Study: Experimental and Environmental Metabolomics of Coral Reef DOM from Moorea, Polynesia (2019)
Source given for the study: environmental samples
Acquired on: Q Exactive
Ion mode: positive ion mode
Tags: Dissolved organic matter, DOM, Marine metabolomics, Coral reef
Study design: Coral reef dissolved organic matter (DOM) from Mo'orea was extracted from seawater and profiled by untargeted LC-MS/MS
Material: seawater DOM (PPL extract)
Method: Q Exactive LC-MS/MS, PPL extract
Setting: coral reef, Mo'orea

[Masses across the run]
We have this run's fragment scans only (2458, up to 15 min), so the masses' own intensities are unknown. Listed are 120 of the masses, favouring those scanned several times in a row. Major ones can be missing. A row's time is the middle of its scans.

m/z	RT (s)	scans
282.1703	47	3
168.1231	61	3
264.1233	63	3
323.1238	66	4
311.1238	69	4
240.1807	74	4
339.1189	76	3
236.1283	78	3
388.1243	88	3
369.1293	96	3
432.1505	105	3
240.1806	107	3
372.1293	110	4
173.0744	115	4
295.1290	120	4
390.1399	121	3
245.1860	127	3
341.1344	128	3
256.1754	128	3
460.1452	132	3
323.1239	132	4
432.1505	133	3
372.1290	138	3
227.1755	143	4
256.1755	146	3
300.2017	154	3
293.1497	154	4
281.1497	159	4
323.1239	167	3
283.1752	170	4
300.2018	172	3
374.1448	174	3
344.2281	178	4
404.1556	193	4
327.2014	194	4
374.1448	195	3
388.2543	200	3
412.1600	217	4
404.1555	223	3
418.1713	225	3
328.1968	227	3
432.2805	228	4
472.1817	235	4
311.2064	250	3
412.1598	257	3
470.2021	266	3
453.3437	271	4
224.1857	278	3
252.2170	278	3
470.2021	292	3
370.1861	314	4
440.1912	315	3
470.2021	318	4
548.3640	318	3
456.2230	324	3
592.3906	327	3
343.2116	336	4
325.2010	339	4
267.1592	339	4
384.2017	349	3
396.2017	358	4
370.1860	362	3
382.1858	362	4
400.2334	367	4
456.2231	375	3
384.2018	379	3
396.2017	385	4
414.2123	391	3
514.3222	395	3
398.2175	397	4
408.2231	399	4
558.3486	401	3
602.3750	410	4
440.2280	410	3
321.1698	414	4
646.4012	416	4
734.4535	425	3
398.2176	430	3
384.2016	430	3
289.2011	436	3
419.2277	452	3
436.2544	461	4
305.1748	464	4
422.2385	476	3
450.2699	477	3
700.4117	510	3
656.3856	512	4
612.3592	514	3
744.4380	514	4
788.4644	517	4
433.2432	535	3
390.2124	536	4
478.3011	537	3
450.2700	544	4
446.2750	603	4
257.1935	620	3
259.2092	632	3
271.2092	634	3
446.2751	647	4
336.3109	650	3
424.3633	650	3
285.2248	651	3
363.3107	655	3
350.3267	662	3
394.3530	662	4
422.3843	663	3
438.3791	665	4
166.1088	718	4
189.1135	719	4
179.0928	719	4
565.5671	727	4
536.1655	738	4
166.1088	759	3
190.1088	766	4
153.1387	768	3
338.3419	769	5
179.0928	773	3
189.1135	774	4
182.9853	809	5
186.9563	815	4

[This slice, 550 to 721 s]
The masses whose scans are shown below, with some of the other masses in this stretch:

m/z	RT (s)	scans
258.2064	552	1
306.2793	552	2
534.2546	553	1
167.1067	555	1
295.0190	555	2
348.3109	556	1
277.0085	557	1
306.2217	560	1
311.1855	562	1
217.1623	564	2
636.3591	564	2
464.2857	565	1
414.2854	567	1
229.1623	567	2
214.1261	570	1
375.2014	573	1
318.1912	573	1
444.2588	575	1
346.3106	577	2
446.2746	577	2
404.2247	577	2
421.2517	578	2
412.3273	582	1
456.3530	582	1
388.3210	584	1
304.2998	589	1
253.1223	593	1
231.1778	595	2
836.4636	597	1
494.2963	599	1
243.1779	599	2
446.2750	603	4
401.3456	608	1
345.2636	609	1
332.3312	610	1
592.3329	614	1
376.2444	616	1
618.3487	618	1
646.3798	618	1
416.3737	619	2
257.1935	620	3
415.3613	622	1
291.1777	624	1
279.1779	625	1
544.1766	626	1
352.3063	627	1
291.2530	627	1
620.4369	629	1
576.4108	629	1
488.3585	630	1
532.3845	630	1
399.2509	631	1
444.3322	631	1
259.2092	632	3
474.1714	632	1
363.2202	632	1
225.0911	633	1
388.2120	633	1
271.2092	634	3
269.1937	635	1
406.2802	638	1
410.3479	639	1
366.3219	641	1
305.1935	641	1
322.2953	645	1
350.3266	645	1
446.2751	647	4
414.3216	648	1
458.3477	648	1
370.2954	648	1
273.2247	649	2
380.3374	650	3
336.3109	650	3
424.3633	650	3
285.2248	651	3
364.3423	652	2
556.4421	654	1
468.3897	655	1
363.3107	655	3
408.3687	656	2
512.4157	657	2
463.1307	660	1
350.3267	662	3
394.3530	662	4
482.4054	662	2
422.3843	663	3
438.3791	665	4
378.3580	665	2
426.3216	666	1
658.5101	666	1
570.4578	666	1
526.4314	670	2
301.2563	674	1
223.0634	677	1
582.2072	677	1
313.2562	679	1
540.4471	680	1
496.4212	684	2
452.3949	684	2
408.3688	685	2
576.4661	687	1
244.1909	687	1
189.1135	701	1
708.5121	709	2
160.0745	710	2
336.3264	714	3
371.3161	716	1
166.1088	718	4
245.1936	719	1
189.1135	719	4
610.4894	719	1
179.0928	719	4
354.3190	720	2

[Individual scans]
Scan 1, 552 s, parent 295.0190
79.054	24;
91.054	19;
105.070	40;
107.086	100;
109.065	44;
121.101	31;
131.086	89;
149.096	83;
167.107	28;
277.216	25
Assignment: Fragments with one fitting formula: 91.054 C7H7+, 79.054 C6H7+.

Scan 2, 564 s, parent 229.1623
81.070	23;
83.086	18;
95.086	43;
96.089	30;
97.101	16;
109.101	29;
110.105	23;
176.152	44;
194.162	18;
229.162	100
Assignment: Tentative composition C13H25OS+.

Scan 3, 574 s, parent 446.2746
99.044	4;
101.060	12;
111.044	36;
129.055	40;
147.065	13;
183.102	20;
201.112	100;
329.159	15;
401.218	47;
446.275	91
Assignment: Tentative composition C22H40NO8+.
Peak assignments: 446.275 = precursor; 401.218 = C20H33O8+ (C2H7N lost); 329.159 = C16H25O7+; 201.112 = C10H17O4+; 183.102 = C10H15O3+; 147.065 = C6H11O4+; 129.055 = C6H9O3+; 111.044 = C6H7O2+; 101.060 = C5H9O2+; 99.044 = C5H7O2+

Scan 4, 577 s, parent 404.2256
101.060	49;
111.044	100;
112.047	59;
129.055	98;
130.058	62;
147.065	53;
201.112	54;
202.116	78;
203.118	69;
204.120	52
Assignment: Fragments with one fitting formula: 147.065 C6H11O4+, 129.055 C6H9O3+, 111.044 C6H7O2+, 101.060 C5H9O2+.

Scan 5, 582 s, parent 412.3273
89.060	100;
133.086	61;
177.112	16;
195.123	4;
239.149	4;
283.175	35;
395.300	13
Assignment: Ion C20H46NO7+, likely [M+NH4]+ of C20H42O7; structure open. Likely class: Organooxygen compounds.
Peak assignments: 395.300 = C20H43O7+ (NH3 lost); 283.175 = C12H27O7+; 239.149 = C10H23O6+; 177.112 = C8H17O4+; 133.086 = C6H13O3+; 89.060 = C4H9O2+
Structure candidates for C20H42O7 [M+NH4]+, most likely first: CCCCCCCCOCCOCCOCCOCCOCCOCCO: 0.38; CCCCC(CC)COCCOCCOCCOCCOCCOCCO: 0.04; other: 0.58

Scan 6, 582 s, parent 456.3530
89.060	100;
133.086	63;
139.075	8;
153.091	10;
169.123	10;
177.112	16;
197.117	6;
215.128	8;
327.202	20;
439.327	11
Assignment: Ion C22H50NO8+, likely [M+NH4]+ of C22H46O8; structure open. Likely class: Organooxygen compounds.
Peak assignments: 439.327 = C22H47O8+ (NH3 lost); 327.202 = C14H31O8+; 215.128 = C11H19O4+; 197.117 = C11H17O3+; 177.112 = C8H17O4+; 169.123 = C10H17O2+; 153.091 = C9H13O2+; 139.075 = C8H11O2+; 133.086 = C6H13O3+; 89.060 = C4H9O2+
Structure candidates for C22H46O8 [M+NH4]+, most likely first: CCCCCCCCOCCOCCOCCOCCOCCOCCOCCO: 0.50; CCCCC(CC)COCCOCCOCCOCCOCCOCCOCCO: 0.07; other: 0.43

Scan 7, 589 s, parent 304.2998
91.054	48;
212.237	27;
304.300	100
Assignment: Benzododecinium, CCCCCCCCCCCC[N+](C)(C)Cc1ccccc1 or a close isomer (C21H38N, [M]+). Likely class: Benzene and substituted derivatives.
Peak assignments: 304.300 = precursor; 212.237 = C14H30N+ (C7H8 lost); 91.054 = C7H7+

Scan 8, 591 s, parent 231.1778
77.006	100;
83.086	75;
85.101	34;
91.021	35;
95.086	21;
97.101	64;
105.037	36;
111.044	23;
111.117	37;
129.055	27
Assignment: Tentative formulas, best first: C13H27OS+, score 0.69. If right, neutral C13H26OS, [M+H]+. Under C13H27OS+: fragment formulas: 111.117 C8H15+, 105.037 C4H9OS+, 97.101 C7H13+, 95.086 C7H11+, 91.021 C3H7OS+, 85.101 C6H13+, 83.086 C6H11+, 77.006 C2H5OS+.

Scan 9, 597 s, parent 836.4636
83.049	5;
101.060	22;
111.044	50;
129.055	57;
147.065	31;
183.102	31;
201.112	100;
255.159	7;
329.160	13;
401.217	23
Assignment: Ion C40H70NO17+, likely [M+NH4]+ of C40H66O17; structure open.
Peak assignments: 401.217 = C20H33O8+; 329.160 = C16H25O7+; 255.159 = C14H23O4+; 201.112 = C10H17O4+; 183.102 = C10H15O3+; 147.065 = C6H11O4+; 129.055 = C6H9O3+; 111.044 = C6H7O2+; 101.060 = C5H9O2+; 83.049 = C5H7O+
Structure candidates for C40H66O17 [M+NH4]+, most likely first: O=C(O)CCCCC(=O)OCCCCOC(=O)CCCCC(=O)OCCCCOC(=O)CCCCC(=O)OCCCCOC(=O)CCCCC(=O)OCCCCO (in silico): 0.20; other: 0.80

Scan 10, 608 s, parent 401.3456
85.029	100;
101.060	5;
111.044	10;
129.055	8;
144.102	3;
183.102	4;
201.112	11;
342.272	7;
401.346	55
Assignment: Tentative composition C23H46NO4+. The selected precursor is its M+1 isotope peak.

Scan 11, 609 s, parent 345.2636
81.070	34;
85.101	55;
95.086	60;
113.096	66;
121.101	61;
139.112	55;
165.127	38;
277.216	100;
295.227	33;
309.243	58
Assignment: Tentatively the lipid FA 18:1;O3 methyl ester (C19H36O5, [M+H]+).
Peak assignments: 309.243 = C19H33O3+ (2 H2O lost); 295.227 = C18H31O3+; 277.216 = C18H29O2+; 165.127 = C11H17O+; 139.112 = C9H15O+; 121.101 = C9H13+; 113.096 = C7H13O+; 95.086 = C7H11+; 85.101 = C6H13+; 81.070 = C6H9+

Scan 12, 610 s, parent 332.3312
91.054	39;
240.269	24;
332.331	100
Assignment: Tentatively Benzyl-dimethyl-tetradecylammonium, CCCCCCCCCCCCCC[N+](C)(C)Cc1ccccc1 or a related isomer (C23H42N, [M]+). Likely class: Benzene and substituted derivatives.
Peak assignments: 332.331 = precursor; 240.269 = C16H34N+ (C7H8 lost); 91.054 = C7H7+
Structure candidates for C23H42N [M]+, most likely first: Benzyl-dimethyl-tetradecylammonium, CCCCCCCCCCCCCC[N+](C)(C)Cc1ccccc1: 0.32; other: 0.68

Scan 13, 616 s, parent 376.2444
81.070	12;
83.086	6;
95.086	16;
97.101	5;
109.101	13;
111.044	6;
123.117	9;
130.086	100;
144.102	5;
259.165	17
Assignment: Tentative formulas, best first: C17H34N3O6+, score 0.84. If right, neutral C17H33N3O6, [M+H]+. Under C17H34N3O6+: fragments: 259.165 C12H23N2O4+, 144.102 C7H14NO2+, 130.086 C6H12NO2+, 123.117 C9H15+, 111.044 C6H7O2+, 109.101 C8H13+, 97.101 C7H13+, 95.086 C7H11+, 83.086 C6H11+, 81.070 C6H9+.

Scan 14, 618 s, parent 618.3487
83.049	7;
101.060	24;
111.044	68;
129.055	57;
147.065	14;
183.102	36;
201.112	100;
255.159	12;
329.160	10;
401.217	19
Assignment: Likely (AA-BD)3 cyclic, O=C1CCCCC(=O)OCCCCOC(=O)CCCCC(=O)OCCCCOC(=O)CCCCC(=O)OCCCCO1 (C30H48O12, [M+NH4]+). Likely class: Carboxylic acids and derivatives.
Peak assignments: 401.217 = C20H33O8+; 329.160 = C16H25O7+; 255.159 = C14H23O4+; 201.112 = C10H17O4+; 183.102 = C10H15O3+; 147.065 = C6H11O4+; 129.055 = C6H9O3+; 111.044 = C6H7O2+; 101.060 = C5H9O2+; 83.049 = C5H7O+
Structure candidates for C30H48O12 [M+NH4]+, most likely first: (AA-BD)3 cyclic, O=C1CCCCC(=O)OCCCCOC(=O)CCCCC(=O)OCCCCOC(=O)CCCCC(=O)OCCCCO1: 0.82; other: 0.18

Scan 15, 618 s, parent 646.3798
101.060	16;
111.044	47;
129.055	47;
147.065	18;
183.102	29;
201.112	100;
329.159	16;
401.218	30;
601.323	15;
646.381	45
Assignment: Tentative composition C32H56NO12+.
Peak assignments: 646.381 = precursor; 601.323 = C30H49O12+ (C2H7N lost); 401.218 = C20H33O8+; 329.159 = C16H25O7+; 201.112 = C10H17O4+; 183.102 = C10H15O3+; 147.065 = C6H11O4+; 129.055 = C6H9O3+; 111.044 = C6H7O2+; 101.060 = C5H9O2+
Structure candidates for C32H52O12 [M+NH4]+, most likely first: O=C1CCCCCCC(=O)OCCCCOC(=O)CCCCC(=O)OCCCCOC(=O)CCCCC(=O)OCCCCO1 (in silico): 0.10; other: 0.90

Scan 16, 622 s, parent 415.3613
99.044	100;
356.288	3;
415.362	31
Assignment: Likely the lipid CAR 17:0 (C24H48NO4, [M]+). The selected precursor is its M+1 isotope peak.

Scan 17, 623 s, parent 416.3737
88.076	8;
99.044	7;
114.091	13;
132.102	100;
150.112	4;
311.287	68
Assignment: Composition C24H50NO4+; not identified further. This scan alone may not settle the call.
Peak assignments: 132.102 = C6H14NO2+; 114.091 = C6H12NO+; 99.044 = C5H7O2+; 88.076 = C4H10NO+

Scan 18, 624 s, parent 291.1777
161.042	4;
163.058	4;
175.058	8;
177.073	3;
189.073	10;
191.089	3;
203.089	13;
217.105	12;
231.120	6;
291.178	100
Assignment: Tentative composition C18H27OS+.
Peak assignments: 291.178 = precursor; 231.120 = C15H19S+ (C3H8O lost); 217.105 = C14H17S+ (C4H10O lost); 203.089 = C13H15S+ (C5H12O lost); 191.089 = C12H15S+; 189.073 = C12H13S+; 177.073 = C11H13S+; 175.058 = C11H11S+; 163.058 = C10H11S+; 161.042 = C10H9S+

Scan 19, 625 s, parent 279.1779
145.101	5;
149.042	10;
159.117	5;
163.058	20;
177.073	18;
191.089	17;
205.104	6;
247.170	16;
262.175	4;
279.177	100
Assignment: Tentative composition C17H27OS+.
Peak assignments: 279.177 = precursor; 262.175 = C17H26S+•; 205.104 = C13H17S+ (C4H10O lost); 191.089 = C12H15S+ (C5H12O lost); 177.073 = C11H13S+; 163.058 = C10H11S+; 159.117 = C12H15+; 149.042 = C9H9S+; 145.101 = C11H13+

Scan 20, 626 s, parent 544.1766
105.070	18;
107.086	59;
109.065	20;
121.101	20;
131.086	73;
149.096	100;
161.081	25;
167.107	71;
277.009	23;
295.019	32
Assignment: Fragments with one fitting formula: 167.107 C10H15O2+, 161.081 C7H13O4+, 149.096 C10H13O+, 131.086 C10H11+, 121.101 C9H13+, 109.065 C7H9O+, 107.086 C8H11+, 105.070 C8H9+. Tentative formulas, best first: C18H36NNaO14P+, score 0.15.

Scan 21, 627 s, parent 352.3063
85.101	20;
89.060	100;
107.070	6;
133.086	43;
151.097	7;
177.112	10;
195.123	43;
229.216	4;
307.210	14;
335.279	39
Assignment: Mass differences fit NH3 to 335.279. Fragments with one fitting formula: 151.097 C6H15O4+, 133.086 C6H13O3+, 107.070 C4H11O3+, 89.060 C4H9O2+, 85.101 C6H13+.

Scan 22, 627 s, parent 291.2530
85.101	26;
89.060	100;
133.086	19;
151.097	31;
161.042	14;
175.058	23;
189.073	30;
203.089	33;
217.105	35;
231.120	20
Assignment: Tentatively 2-[2-(2-decoxyethoxy)ethoxy]ethanol, CCCCCCCCCCOCCOCCOCCO or a related isomer (C16H34O4, [M+H]+). Likely class: Organooxygen compounds.
Peak assignments: 151.097 = C6H15O4+; 85.101 = C6H13+

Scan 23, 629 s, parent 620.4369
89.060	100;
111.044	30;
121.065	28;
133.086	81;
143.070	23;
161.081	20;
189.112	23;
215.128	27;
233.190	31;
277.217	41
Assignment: Tentatively CCCCCCCCc1ccc(OCCOCCOCCOCCOCCOCCOCCOCCOCCO)cc1 or a related isomer (C32H58O10, [M+NH4]+).
Peak assignments: 277.217 = C18H29O2+; 233.190 = C16H25O+; 215.128 = C11H19O4+; 189.112 = C9H17O4+; 161.081 = C7H13O4+; 143.070 = C7H11O3+; 133.086 = C6H13O3+; 121.065 = C8H9O+; 111.044 = C6H7O2+; 89.060 = C4H9O2+
Structure candidates for C32H58O10 [M+NH4]+, most likely first: CCCCCCCCc1ccc(OCCOCCOCCOCCOCCOCCOCCOCCOCCO)cc1: 0.17; Igepal CA, CC(C)(C)CC(C)(C)c1ccc(OCCOCCOCCOCCOCCOCCOCCOCCOCCO)cc1: 0.17; other: 0.66

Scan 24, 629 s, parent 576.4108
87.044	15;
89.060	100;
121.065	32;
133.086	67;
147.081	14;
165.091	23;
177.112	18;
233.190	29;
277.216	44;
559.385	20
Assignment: Tentatively Anapoe-X-114, CC(C)(C)CC(C)(C)c1ccc(OCCOCCOCCOCCOCCOCCOCCOCCO)cc1 (C30H54O9, [M+NH4]+).
Peak assignments: 559.385 = C30H55O9+ (NH3 lost); 277.216 = C18H29O2+; 233.190 = C16H25O+; 177.112 = C8H17O4+; 165.091 = C10H13O2+; 147.081 = C10H11O+; 133.086 = C6H13O3+; 121.065 = C8H9O+; 89.060 = C4H9O2+; 87.044 = C4H7O2+
Structure candidates for C30H54O9 [M+NH4]+, most likely first: Anapoe-X-114, CC(C)(C)CC(C)(C)c1ccc(OCCOCCOCCOCCOCCOCCOCCOCCO)cc1: 0.53; CCCCCCCCc1ccc(OCCOCCOCCOCCOCCOCCOCCOCCO)cc1: 0.11; other: 0.36

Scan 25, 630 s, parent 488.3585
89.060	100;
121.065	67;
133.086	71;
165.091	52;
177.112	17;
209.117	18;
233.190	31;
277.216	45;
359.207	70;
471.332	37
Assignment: Likely CC(C)(C)CC(C)(C)c1ccc(OCCOCCOCCOCCOCCOCCO)cc1 (C26H46O7, [M+NH4]+). Likely class: Benzene and substituted derivatives.
Peak assignments: 471.332 = C26H47O7+ (NH3 lost); 359.207 = C18H31O7+ (piece *c1ccc(OCCOCCOCCOCCOCCOCCO)cc1); 233.190 = C16H25O+ (piece *CCOc1ccc(C(C)(C)CC(C)(C)C)cc1); 209.117 = C12H17O3+; 165.091 = C10H13O2+; 121.065 = C8H9O+
Structure candidates for C26H46O7 [M+NH4]+, most likely first: CC(C)(C)CC(C)(C)c1ccc(OCCOCCOCCOCCOCCOCCO)cc1: 0.78; other: 0.22

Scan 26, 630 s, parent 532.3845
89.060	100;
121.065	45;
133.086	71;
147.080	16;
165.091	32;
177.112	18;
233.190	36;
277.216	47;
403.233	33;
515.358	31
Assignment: Likely CC(C)(C)CC(C)(C)c1ccc(OCCOCCOCCOCCOCCOCCOCCO)cc1 (C28H50O8, [M+NH4]+). Likely class: Benzene and substituted derivatives.
Peak assignments: 515.358 = C28H51O8+ (NH3 lost); 403.233 = C20H35O8+ (piece *c1ccc(OCCOCCOCCOCCOCCOCCOCCO)cc1); 277.216 = C18H29O2+ (piece *CCOCCOc1ccc(C(C)(C)CC(C)(C)C)cc1); 233.190 = C16H25O+ (piece *CCOc1ccc(C(C)(C)CC(C)(C)C)cc1); 165.091 = C10H13O2+; 147.080 = C10H11O+; 121.065 = C8H9O+
Structure candidates for C28H50O8 [M+NH4]+, most likely first: CC(C)(C)CC(C)(C)c1ccc(OCCOCCOCCOCCOCCOCCOCCO)cc1: 0.74; other: 0.26

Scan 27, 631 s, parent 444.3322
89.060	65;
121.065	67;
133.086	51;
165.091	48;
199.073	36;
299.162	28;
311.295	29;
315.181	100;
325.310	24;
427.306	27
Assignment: Tentatively CC(C)(C)CC(C)(C)c1ccc(OCCOCCOCCOCCOCCO)cc1 or a related isomer (C24H42O6, [M+NH4]+). Likely class: Benzene and substituted derivatives.
Peak assignments: 427.306 = C24H43O6+ (NH3 lost); 325.310 = C21H41O2+; 315.181 = C16H27O6+; 311.295 = C20H39O2+; 165.091 = C10H13O2+; 121.065 = C8H9O+
Structure candidates for C24H42O6 [M+NH4]+, most likely first: CC(C)(C)CC(C)(C)c1ccc(OCCOCCOCCOCCOCCO)cc1: 0.35; other: 0.65

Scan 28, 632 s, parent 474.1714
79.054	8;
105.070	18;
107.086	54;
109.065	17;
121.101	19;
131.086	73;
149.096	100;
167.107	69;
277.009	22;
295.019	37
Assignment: Fragments with one fitting formula: 167.107 C10H15O2+, 149.096 C10H13O+, 131.086 C10H11+, 121.101 C9H13+, 109.065 C7H9O+, 107.086 C8H11+, 105.070 C8H9+, 79.054 C6H7+.

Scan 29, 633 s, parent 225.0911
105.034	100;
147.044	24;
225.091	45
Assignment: Likely Dibenzoylmethane, O=C(CC(=O)c1ccccc1)c1ccccc1 (C15H12O2, [M+H]+).
Peak assignments: 225.091 = precursor; 147.044 = C9H7O2+ (piece *C(=O)CC(=O)c1ccccc1); 105.034 = C7H5O+ benzoyl
Structure candidates for C15H12O2 [M+H]+, most likely first: Dibenzoylmethane, O=C(CC(=O)c1ccccc1)c1ccccc1: 0.77; other: 0.23

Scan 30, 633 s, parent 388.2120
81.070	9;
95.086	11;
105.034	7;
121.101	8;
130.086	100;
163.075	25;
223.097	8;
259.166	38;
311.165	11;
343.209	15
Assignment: Composition C22H30NO5+; not identified further. This scan alone may not settle the call.
Peak assignments: 311.165 = C20H23O3+ (C2H7NO2 lost); 223.097 = C12H15O4+; 163.075 = C10H11O2+; 121.101 = C9H13+; 105.034 = C7H5O+; 95.086 = C7H11+; 81.070 = C6H9+

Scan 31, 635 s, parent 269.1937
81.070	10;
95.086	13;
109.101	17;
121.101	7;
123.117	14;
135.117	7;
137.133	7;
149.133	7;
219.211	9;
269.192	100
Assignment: Tentative composition C16H29OS+.
Peak assignments: 269.192 = precursor; 219.211 = C16H27+ (H2OS lost); 149.133 = C11H17+; 137.133 = C10H17+; 135.117 = C10H15+; 123.117 = C9H15+; 121.101 = C9H13+; 109.101 = C8H13+; 95.086 = C7H11+; 81.070 = C6H9+

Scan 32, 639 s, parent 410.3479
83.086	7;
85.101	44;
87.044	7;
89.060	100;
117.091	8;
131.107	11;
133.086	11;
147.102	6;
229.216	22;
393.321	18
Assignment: Tentatively 2-[2-[2-[2-(2-undecoxyethoxy)ethoxy]ethoxy]ethoxy]ethanol, CCCCCCCCCCCOCCOCCOCCOCCOCCO or a related isomer (C21H44O6, [M+NH4]+). Likely class: Organooxygen compounds.
Peak assignments: 393.321 = C21H45O6+ (NH3 lost); 147.102 = C7H15O3+; 131.107 = C7H15O2+; 117.091 = C6H13O2+; 87.044 = C4H7O2+; 85.101 = C6H13+; 83.086 = C6H11+

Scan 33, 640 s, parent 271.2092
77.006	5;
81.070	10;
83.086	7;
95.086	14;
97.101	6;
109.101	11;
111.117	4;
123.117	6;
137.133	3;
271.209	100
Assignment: Ion C16H31OS+, likely [M+H]+ of C16H30OS; structure open.
Peak assignments: 271.209 = precursor; 137.133 = C10H17+; 123.117 = C9H15+; 111.117 = C8H15+; 109.101 = C8H13+; 97.101 = C7H13+; 95.086 = C7H11+; 83.086 = C6H11+; 81.070 = C6H9+; 77.006 = C2H5OS+

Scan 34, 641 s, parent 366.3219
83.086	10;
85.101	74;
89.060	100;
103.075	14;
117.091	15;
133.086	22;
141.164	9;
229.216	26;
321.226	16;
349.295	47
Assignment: Mass differences fit NH3 to 349.295. Fragments with one fitting formula: 141.164 C10H21+, 133.086 C6H13O3+, 117.091 C6H13O2+, 103.075 C5H11O2+, 89.060 C4H9O2+, 85.101 C6H13+, 83.086 C6H11+.

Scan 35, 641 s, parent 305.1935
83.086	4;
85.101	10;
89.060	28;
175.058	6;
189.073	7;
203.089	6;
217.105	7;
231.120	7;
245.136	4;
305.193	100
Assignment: Fragments with one fitting formula: 89.060 C4H9O2+, 85.101 C6H13+, 83.086 C6H11+.

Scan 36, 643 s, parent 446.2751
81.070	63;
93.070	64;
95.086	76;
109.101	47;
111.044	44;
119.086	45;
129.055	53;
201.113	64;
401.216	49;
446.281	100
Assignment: Tentative composition C22H40NO8+.
Peak assignments: 401.216 = C20H33O8+ (C2H7N lost); 201.113 = C10H17O4+; 129.055 = C6H9O3+; 119.086 = C9H11+; 111.044 = C6H7O2+; 109.101 = C8H13+; 95.086 = C7H11+; 93.070 = C7H9+; 81.070 = C6H9+

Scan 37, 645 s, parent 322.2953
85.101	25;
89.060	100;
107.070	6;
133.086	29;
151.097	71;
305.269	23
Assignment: Tentatively 2-[2-(2-undecoxyethoxy)ethoxy]ethanol, CCCCCCCCCCCOCCOCCOCCO or a related isomer (C17H36O4, [M+NH4]+). Likely class: Organooxygen compounds.
Peak assignments: 305.269 = C17H37O4+ (NH3 lost); 151.097 = C6H15O4+; 107.070 = C4H11O3+; 85.101 = C6H13+

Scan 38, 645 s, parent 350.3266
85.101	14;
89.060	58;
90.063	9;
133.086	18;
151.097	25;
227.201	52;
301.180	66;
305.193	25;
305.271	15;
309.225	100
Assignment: Tentative composition C19H44NO4+.

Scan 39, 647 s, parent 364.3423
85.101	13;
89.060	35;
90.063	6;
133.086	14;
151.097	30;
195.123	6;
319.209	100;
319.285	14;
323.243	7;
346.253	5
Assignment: Tentative composition C20H46NO4+.
Peak assignments: 319.285 = C18H39O4+ (C2H7N lost); 151.097 = C6H15O4+; 85.101 = C6H13+

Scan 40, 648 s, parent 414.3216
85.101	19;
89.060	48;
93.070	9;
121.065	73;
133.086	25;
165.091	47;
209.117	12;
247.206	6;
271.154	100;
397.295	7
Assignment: Ion C23H44NO5+, likely [M+NH4]+ of C23H40O5; structure open.
Peak assignments: 397.295 = C23H41O5+ (NH3 lost); 271.154 = C14H23O5+; 209.117 = C12H17O3+; 165.091 = C10H13O2+; 121.065 = C8H9O+; 93.070 = C7H9+; 85.101 = C6H13+

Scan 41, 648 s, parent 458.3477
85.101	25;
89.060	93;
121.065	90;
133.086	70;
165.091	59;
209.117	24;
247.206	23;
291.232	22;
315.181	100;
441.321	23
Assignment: Ion C25H48NO6+, likely [M+NH4]+ of C25H44O6; structure open. Likely class: Benzene and substituted derivatives.
Peak assignments: 441.321 = C25H45O6+ (NH3 lost); 315.181 = C16H27O6+; 247.206 = C17H27O+; 209.117 = C12H17O3+; 165.091 = C10H13O2+; 121.065 = C8H9O+; 85.101 = C6H13+
Structure candidates for C25H44O6 [M+NH4]+, most likely first: CCCCCCC(C)(C)c1ccc(OCCOCCOCCOCCOCCO)cc1: 0.28; CCCCCCCCCc1ccc(OCCOCCOCCOCCOCCO)cc1: 0.14; other: 0.58

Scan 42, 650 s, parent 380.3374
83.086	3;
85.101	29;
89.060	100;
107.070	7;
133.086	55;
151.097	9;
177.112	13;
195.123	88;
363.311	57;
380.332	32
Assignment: Likely 3,6,9,12-Tetraoxatetracosan-1-ol, CCCCCCCCCCCCOCCOCCOCCOCCO or a close isomer (C20H42O5, [M+NH4]+). Likely class: Organooxygen compounds.
Peak assignments: 363.311 = C20H43O5+ (NH3 lost); 195.123 = C8H19O5+; 151.097 = C6H15O4+; 107.070 = C4H11O3+; 85.101 = C6H13+

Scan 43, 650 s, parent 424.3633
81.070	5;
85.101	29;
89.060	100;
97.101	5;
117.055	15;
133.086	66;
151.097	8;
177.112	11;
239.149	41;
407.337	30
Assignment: Likely Laureth-5, CCCCCCCCCCCCOCCOCCOCCOCCOCCO or a close isomer (C22H46O6, [M+NH4]+). Likely class: Organooxygen compounds.
Peak assignments: 407.337 = C22H47O6+ (NH3 lost); 239.149 = C10H23O6+; 151.097 = C6H15O4+; 117.055 = C5H9O3+; 97.101 = C7H13+; 85.101 = C6H13+; 81.070 = C6H9+

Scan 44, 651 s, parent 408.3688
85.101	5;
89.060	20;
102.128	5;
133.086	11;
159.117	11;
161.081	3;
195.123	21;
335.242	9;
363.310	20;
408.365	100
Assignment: Mass differences fit C2H7N to 363.310. Fragments with one fitting formula: 161.081 C7H13O4+, 159.117 C12H15+, 133.086 C6H13O3+, 102.128 C6H16N+, 89.060 C4H9O2+, 85.101 C6H13+.

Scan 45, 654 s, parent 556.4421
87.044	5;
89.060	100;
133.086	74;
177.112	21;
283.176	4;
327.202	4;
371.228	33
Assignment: Likely Octaethylene glycol monododecyl ether, CCCCCCCCCCCCOCCOCCOCCOCCOCCOCCOCCOCCO or a close isomer (C28H58O9, [M+NH4]+). Likely class: Organooxygen compounds.
Peak assignments: 371.228 = C16H35O9+; 327.202 = C14H31O8+; 283.176 = C12H27O7+; 177.112 = C8H17O4+; 133.086 = C6H13O3+; 89.060 = C4H9O2+; 87.044 = C4H7O2+

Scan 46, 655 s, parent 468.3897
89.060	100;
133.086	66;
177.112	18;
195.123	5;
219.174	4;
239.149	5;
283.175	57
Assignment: Ion C24H54NO7+, likely [M+NH4]+ of C24H50O7; structure open. Likely class: Organooxygen compounds.
Peak assignments: 283.175 = C12H27O7+; 239.149 = C10H23O6+; 219.174 = C15H23O+; 195.123 = C8H19O5+
Structure candidates for C24H50O7 [M+NH4]+, most likely first: Hexaethylene glycol monododecyl ether, CCCCCCCCCCCCOCCOCCOCCOCCOCCOCCO: 0.38; CCCCCCCCCCC(C)OCCOCCOCCOCCOCCOCCO (in silico): 0.05; other: 0.57

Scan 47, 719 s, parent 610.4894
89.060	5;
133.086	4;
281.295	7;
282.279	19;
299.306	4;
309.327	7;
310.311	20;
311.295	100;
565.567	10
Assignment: Composition C32H68NO9+; not identified further. Likely class: Fatty Acyls.
Peak assignments: 311.295 = C20H39O2+; 310.311 = C20H40NO+; 282.279 = C18H36NO+

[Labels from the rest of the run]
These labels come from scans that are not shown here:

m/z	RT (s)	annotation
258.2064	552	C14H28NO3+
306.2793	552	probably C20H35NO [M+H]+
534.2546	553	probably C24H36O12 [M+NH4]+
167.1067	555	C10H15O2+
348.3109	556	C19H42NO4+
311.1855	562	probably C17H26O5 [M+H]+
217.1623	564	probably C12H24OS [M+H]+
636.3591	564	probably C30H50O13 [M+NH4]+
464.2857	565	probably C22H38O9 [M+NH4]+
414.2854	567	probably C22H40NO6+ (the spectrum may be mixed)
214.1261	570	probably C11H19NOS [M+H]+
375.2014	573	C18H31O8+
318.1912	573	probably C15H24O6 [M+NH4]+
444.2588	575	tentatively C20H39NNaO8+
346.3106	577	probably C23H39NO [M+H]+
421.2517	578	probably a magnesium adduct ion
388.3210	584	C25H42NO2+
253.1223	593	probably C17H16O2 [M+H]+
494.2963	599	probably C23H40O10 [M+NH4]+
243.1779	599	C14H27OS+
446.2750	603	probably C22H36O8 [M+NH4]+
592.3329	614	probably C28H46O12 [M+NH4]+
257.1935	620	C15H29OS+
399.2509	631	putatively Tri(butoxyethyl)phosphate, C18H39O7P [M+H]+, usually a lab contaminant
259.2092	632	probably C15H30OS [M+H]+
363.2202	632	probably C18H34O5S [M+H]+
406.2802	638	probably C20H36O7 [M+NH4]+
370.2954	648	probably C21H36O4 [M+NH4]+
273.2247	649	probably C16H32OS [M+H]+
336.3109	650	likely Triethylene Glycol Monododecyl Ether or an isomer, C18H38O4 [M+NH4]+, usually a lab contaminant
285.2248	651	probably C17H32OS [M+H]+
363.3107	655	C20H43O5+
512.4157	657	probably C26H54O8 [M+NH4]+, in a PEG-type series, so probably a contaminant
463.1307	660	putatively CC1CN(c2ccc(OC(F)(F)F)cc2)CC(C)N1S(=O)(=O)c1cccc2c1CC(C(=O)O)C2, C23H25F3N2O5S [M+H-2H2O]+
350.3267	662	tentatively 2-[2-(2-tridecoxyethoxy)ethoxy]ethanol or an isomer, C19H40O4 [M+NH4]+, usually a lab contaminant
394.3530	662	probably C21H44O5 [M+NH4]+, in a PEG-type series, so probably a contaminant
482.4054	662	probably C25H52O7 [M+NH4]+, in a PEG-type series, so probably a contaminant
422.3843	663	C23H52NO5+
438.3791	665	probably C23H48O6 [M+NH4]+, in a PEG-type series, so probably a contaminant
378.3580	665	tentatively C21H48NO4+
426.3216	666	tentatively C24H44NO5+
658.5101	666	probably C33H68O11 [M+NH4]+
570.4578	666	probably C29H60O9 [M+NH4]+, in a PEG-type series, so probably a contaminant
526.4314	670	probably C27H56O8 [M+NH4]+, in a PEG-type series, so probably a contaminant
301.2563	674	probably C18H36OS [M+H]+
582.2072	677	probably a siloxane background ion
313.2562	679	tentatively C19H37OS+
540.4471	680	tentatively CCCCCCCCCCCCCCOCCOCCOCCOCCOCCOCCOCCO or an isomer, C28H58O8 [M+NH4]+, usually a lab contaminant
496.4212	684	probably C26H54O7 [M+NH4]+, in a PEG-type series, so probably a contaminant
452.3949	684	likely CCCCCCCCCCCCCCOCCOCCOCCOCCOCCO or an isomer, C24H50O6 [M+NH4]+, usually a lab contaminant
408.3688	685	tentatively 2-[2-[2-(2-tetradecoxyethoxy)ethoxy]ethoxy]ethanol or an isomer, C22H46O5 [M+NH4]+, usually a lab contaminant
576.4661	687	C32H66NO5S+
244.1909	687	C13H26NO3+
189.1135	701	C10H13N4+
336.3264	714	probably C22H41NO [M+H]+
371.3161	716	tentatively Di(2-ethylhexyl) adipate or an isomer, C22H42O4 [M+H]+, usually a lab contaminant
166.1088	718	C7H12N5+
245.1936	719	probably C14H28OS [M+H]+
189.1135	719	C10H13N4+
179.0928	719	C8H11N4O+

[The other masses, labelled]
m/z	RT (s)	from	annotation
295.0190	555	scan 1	no label
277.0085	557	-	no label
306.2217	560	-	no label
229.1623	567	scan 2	tentatively C13H25OS+
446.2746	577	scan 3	tentatively C22H40NO8+
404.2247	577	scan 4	no label
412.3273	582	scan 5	probably C20H42O7 [M+NH4]+
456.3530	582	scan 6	probably C22H46O8 [M+NH4]+
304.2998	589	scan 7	Benzododecinium or an isomer, C21H38N [M]+, usually a lab contaminant
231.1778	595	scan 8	no label
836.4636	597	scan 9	probably C40H66O17 [M+NH4]+
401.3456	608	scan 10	perhaps an isotope peak of C23H46NO4+
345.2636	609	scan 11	tentatively FA 18:1;O3 methyl ester, C19H36O5 [M+H]+
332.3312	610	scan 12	tentatively Benzyl-dimethyl-tetradecylammonium or an isomer, C23H42N [M]+, usually a lab contaminant
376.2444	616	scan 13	no label
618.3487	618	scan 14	likely (AA-BD)3 cyclic, C30H48O12 [M+NH4]+, usually a lab contaminant
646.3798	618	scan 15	tentatively C32H56NO12+
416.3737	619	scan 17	probably C24H50NO4+
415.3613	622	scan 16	perhaps an isotope peak of C24H48NO4+
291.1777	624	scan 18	tentatively C18H27OS+
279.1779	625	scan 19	tentatively C17H27OS+
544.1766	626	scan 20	no label
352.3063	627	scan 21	no label
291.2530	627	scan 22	tentatively 2-[2-(2-decoxyethoxy)ethoxy]ethanol or an isomer, C16H34O4 [M+H]+, usually a lab contaminant
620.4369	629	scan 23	tentatively CCCCCCCCc1ccc(OCCOCCOCCOCCOCCOCCOCCOCCOCCO)cc1 or an isomer, C32H58O10 [M+NH4]+, usually a lab contaminant
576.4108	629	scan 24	tentatively Anapoe-X-114, C30H54O9 [M+NH4]+, usually a lab contaminant
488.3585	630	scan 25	likely CC(C)(C)CC(C)(C)c1ccc(OCCOCCOCCOCCOCCOCCO)cc1, C26H46O7 [M+NH4]+, usually a lab contaminant
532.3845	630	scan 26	likely CC(C)(C)CC(C)(C)c1ccc(OCCOCCOCCOCCOCCOCCOCCO)cc1, C28H50O8 [M+NH4]+, usually a lab contaminant
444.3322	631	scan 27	tentatively CC(C)(C)CC(C)(C)c1ccc(OCCOCCOCCOCCOCCO)cc1 or an isomer, C24H42O6 [M+NH4]+, usually a lab contaminant
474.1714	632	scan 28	no label
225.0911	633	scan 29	likely Dibenzoylmethane, C15H12O2 [M+H]+
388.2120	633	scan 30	probably C22H30NO5+
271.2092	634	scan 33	probably C16H30OS [M+H]+
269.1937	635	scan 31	tentatively C16H29OS+
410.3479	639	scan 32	tentatively 2-[2-[2-[2-(2-undecoxyethoxy)ethoxy]ethoxy]ethoxy]ethanol or an isomer, C21H44O6 [M+NH4]+, usually a lab contaminant
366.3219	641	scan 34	no label
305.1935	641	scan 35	no label
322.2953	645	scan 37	tentatively 2-[2-(2-undecoxyethoxy)ethoxy]ethanol or an isomer, C17H36O4 [M+NH4]+, usually a lab contaminant
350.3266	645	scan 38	tentatively C19H44NO4+, in a PEG-type series, so probably a contaminant
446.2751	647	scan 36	tentatively C22H40NO8+
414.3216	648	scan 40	probably C23H40O5 [M+NH4]+
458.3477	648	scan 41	probably C25H44O6 [M+NH4]+
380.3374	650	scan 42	likely 3,6,9,12-Tetraoxatetracosan-1-ol or an isomer, C20H42O5 [M+NH4]+, usually a lab contaminant
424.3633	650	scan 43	likely Laureth-5 or an isomer, C22H46O6 [M+NH4]+, usually a lab contaminant
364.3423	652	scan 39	tentatively C20H46NO4+, in a PEG-type series, so probably a contaminant
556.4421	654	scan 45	likely Octaethylene glycol monododecyl ether or an isomer, C28H58O9 [M+NH4]+, usually a lab contaminant
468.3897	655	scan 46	probably C24H50O7 [M+NH4]+, in a PEG-type series, so probably a contaminant
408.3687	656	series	probably an ethoxylated polymer, in a series 44.026 Da apart in neutral mass
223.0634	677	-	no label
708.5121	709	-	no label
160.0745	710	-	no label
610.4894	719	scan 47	C32H68NO9+
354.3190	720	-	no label